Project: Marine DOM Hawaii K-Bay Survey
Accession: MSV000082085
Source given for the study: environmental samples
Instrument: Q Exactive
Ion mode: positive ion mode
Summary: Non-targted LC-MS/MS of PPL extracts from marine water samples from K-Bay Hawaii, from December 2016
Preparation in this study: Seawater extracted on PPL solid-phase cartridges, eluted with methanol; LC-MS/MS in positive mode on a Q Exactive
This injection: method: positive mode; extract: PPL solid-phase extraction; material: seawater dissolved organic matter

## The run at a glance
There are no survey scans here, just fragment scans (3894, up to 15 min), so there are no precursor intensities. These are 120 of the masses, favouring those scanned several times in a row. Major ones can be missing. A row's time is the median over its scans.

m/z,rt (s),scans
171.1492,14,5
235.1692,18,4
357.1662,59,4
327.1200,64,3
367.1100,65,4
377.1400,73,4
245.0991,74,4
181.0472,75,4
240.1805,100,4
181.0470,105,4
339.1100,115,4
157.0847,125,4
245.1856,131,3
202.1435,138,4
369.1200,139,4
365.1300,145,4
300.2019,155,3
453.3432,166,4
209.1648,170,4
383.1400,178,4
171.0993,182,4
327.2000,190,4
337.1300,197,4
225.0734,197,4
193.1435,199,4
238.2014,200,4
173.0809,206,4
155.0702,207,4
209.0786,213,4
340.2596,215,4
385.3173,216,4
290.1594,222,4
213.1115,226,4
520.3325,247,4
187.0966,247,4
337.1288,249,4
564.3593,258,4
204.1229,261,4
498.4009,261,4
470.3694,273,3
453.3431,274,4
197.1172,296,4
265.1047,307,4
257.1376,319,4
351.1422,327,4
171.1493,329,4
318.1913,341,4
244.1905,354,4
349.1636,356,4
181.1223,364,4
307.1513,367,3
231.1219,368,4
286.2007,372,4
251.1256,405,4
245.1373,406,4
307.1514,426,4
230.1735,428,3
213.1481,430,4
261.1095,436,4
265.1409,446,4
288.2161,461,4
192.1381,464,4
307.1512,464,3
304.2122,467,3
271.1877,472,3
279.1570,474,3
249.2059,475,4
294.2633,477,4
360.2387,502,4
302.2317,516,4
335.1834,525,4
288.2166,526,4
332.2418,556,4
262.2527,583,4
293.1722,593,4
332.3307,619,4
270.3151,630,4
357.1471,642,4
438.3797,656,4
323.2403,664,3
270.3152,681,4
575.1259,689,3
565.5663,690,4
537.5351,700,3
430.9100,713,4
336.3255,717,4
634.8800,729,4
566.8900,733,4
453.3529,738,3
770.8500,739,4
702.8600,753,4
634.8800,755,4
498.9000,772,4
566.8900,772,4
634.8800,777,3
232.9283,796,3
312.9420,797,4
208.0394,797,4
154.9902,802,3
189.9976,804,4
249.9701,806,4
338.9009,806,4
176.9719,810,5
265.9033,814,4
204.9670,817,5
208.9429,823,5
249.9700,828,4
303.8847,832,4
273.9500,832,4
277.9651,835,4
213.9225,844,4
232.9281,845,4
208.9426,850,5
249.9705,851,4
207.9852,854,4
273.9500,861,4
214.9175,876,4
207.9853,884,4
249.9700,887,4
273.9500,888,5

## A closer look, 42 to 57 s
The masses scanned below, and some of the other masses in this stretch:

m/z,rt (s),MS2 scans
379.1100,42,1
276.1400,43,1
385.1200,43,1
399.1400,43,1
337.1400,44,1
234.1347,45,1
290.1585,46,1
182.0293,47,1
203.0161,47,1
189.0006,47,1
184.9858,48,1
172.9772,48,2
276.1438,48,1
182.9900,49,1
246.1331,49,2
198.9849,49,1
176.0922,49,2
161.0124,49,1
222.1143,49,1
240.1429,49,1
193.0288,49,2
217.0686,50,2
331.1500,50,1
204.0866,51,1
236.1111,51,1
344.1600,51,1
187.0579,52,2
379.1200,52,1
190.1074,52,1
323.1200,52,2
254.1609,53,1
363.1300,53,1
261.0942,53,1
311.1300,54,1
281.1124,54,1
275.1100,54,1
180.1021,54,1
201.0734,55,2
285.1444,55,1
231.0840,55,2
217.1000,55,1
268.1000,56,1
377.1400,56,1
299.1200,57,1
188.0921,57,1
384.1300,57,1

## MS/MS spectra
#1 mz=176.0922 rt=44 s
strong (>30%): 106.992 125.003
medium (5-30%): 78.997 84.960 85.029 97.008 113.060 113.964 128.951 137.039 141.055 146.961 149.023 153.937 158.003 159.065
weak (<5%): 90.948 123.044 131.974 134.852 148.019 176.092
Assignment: Neutral losses: NH3 to 159.065. By mass alone: 85.029 C4H5O2+. No confident formula. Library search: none.

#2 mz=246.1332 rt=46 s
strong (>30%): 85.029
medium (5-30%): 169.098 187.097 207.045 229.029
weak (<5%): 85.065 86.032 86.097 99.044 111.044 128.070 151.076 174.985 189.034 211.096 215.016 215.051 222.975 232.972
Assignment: By mass alone: 85.029 C4H5O2+. Candidate ion formulas, none certain: C11H20NO5+ 0.38. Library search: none.

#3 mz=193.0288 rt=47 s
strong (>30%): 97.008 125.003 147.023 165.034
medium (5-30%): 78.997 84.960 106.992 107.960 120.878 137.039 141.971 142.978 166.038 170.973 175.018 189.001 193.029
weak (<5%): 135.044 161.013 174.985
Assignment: Neutral losses: H2O to 175.018, CO to 165.034, CH2O2 to 147.023. Candidate ion formulas, none certain: C10H6FO3+ 0.12. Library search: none.

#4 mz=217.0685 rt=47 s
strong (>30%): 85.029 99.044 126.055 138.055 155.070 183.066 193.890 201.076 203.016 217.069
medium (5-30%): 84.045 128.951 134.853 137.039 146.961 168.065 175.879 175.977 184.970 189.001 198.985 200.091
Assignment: Best ion formula, uncertain: C7H14NaO6+. A better scan would help confirm this. Some main peaks are unassigned, so the spectrum may be mixed.

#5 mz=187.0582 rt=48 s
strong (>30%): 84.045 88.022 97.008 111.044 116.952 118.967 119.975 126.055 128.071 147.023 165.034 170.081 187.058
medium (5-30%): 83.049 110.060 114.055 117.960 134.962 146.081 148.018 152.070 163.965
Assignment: Best ion formula, uncertain: C6H12NaO5+. This spectrum alone may not be enough to confirm it. Some main peaks are unassigned, so the spectrum may be mixed.

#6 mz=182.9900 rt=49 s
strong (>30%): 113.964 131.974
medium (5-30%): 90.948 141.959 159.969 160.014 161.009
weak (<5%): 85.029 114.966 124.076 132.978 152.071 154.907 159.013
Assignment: Reads as inorganic or metal-containing ion. Estimated probability 0.80.

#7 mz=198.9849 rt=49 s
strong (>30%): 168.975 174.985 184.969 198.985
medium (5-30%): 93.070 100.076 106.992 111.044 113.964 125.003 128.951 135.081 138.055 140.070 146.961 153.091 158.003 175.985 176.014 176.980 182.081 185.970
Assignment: Reads as inorganic or metal-containing ion. Estimated probability 0.80.

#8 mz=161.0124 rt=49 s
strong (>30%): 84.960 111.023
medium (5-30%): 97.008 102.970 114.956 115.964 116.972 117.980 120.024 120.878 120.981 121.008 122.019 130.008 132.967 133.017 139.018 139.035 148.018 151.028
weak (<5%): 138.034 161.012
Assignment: Reads as calcium adduct ion (CaC4H9O4+). A better scan would help confirm this. Estimated probability 0.75.

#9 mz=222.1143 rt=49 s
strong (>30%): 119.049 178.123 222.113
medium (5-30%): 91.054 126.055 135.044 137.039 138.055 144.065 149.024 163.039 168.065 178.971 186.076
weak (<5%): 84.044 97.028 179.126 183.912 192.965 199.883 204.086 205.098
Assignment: Assigned product ions: 178.123 C11H16NO+, 138.055 C7H8NO2+, 119.049 C8H7O+. Ion C12H16NO3+, likely [M+H]+ of C12H15NO3; structure open. Estimated probability 0.87.

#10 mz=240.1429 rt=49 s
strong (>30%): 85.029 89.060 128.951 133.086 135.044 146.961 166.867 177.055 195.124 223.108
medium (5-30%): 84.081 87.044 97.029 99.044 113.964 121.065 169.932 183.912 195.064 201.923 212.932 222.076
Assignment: By mass alone: 89.060 C4H9O2+, 84.081 C5H10N+. No confident formula. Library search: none.

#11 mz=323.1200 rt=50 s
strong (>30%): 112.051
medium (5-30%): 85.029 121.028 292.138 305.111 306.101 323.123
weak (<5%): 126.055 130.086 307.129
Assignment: By mass alone: 85.029 C4H5O2+. Candidate ion formulas, none certain: C10H19N4O8+ 0.29. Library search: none.

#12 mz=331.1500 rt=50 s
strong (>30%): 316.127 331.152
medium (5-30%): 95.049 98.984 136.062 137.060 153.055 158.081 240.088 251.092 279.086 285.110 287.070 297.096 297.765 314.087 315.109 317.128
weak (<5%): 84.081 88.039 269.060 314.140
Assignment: Neutral losses: C2H6O to 285.110, C3H9NO2 to 240.088. By mass alone: 153.055 C8H9O3+, 88.039 C3H6NO2+, 84.081 C5H10N+. No confident formula. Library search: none.

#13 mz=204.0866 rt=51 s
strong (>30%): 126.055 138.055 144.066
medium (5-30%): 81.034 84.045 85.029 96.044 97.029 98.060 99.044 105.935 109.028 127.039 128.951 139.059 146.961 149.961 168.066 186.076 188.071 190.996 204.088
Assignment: Fragment formulas: 144.066 C6H10NO3+, 138.055 C7H8NO2+, 126.055 C6H8NO2+. Composition C8H14NO5+; not identified further. Estimated probability 1.00.

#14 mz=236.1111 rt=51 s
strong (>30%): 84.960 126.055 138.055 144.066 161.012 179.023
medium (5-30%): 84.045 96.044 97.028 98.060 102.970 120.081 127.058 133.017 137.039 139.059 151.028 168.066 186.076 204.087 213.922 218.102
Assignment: By mass alone: 144.066 C6H10NO3+, 120.081 C8H10N+, 84.045 C4H6NO+. No confident formula. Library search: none.

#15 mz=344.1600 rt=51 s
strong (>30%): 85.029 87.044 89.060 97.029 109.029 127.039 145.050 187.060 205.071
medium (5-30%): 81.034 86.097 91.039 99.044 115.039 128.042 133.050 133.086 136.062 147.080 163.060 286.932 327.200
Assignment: By mass alone: 109.029 C6H5O2+, 97.029 C5H5O2+, 89.060 C4H9O2+, 87.044 C4H7O2+, 85.029 C4H5O2+. No confident formula. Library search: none.

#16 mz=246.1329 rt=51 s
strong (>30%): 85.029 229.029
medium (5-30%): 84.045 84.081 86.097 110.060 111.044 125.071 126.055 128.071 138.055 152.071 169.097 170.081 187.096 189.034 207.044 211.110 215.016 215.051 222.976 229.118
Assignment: By mass alone: 128.071 C6H10NO2+, 110.060 C6H8NO+, 86.097 C5H12N+, 85.029 C4H5O2+, 84.045 C4H6NO+. No confident formula. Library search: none.

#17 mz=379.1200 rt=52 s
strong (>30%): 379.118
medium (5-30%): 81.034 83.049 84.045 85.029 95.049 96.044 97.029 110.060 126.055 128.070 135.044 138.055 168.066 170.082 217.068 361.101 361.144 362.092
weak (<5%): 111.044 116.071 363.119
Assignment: Neutral losses: NH3 to 362.092, C6H10O5 to 217.068. By mass alone: 170.082 C8H12NO3+, 168.066 C8H10NO3+, 138.055 C7H8NO2+, 85.029 C4H5O2+, 84.045 C4H6NO+. Candidate ion formulas, none certain: C18H20N4NaO2S+ 0.10. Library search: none.

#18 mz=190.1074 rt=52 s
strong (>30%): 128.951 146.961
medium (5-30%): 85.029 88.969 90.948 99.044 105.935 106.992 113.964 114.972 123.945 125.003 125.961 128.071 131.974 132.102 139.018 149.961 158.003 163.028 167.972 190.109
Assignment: Assigned product ions: 132.102 C6H14NO2+, 128.071 C6H10NO2+, 99.044 C5H7O2+, 85.029 C4H5O2+. Best ion formula, uncertain: C8H16NO4+. Some main peaks are unassigned, so the spectrum may be mixed.

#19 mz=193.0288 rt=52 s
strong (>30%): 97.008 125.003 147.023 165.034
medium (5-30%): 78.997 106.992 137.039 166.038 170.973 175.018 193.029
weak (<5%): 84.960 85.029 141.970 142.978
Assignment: Neutral losses: H2O to 175.018, CO to 165.034, CH2O2 to 147.023. Candidate ion formulas, none certain: C10H6FO3+ 0.26. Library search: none.

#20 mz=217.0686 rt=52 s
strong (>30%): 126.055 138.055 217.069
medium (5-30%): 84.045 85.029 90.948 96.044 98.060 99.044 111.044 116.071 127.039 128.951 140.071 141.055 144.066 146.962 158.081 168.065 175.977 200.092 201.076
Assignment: Best ion formula, uncertain: C7H14NaO6+. A better scan would help confirm this. Some main peaks are unassigned, so the spectrum may be mixed.

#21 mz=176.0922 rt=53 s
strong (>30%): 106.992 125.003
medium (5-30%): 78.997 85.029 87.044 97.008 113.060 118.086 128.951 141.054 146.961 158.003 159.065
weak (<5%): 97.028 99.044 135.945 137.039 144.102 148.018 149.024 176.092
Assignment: Neutral losses: NH3 to 159.065. Best ion formula, uncertain: C7H14NO4+. This spectrum alone may not be enough to confirm it. Some main peaks are unassigned, so the spectrum may be mixed.

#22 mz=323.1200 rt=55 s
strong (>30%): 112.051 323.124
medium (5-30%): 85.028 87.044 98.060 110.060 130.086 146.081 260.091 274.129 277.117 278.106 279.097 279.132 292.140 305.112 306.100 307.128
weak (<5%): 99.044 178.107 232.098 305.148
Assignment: By mass alone: 146.081 C6H12NO3+, 87.044 C4H7O2+, 85.028 C4H5O2+. Candidate ion formulas, none certain: C10H19N4O8+ 0.19. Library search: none.

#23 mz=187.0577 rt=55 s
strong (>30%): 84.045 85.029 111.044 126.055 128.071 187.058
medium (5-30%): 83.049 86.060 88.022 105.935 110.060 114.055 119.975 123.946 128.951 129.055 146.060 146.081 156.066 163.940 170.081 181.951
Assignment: Best ion formula, uncertain: C6H12NaO5+. This spectrum alone may not be enough to confirm it. Some main peaks are unassigned, so the spectrum may be mixed.

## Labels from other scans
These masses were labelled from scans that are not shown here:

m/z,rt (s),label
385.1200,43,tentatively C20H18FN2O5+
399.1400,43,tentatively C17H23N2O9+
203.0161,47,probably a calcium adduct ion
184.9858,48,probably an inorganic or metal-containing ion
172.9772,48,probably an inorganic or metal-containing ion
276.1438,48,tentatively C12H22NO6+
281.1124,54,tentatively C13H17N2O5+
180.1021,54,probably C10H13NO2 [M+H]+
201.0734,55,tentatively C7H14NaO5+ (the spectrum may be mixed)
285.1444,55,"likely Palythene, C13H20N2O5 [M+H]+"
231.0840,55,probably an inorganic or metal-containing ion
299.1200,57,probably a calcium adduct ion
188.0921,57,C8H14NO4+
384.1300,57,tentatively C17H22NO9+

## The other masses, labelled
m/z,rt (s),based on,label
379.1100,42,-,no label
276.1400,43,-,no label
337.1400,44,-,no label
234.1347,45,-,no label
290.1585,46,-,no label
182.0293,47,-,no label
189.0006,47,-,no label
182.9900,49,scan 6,probably an inorganic or metal-containing ion
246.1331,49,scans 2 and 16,no label
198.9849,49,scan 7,probably an inorganic or metal-containing ion
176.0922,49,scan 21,tentatively C7H14NO4+ (the spectrum may be mixed)
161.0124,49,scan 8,probably a calcium adduct ion
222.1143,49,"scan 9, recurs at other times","probably C12H15NO3 [M+H]+ (perhaps background, or a peak's tail)"
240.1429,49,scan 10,no label
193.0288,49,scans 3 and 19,no label
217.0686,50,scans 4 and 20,tentatively C7H14NaO6+ (the spectrum may be mixed)
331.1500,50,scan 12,no label
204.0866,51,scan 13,C8H14NO5+
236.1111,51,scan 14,no label
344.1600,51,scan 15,no label
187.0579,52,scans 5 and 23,tentatively C6H12NaO5+ (the spectrum may be mixed)
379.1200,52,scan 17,no label
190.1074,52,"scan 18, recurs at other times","tentatively C8H16NO4+ (the spectrum may be mixed) (perhaps background, or a peak's tail)"
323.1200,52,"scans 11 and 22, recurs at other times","no label (perhaps background, or a peak's tail)"
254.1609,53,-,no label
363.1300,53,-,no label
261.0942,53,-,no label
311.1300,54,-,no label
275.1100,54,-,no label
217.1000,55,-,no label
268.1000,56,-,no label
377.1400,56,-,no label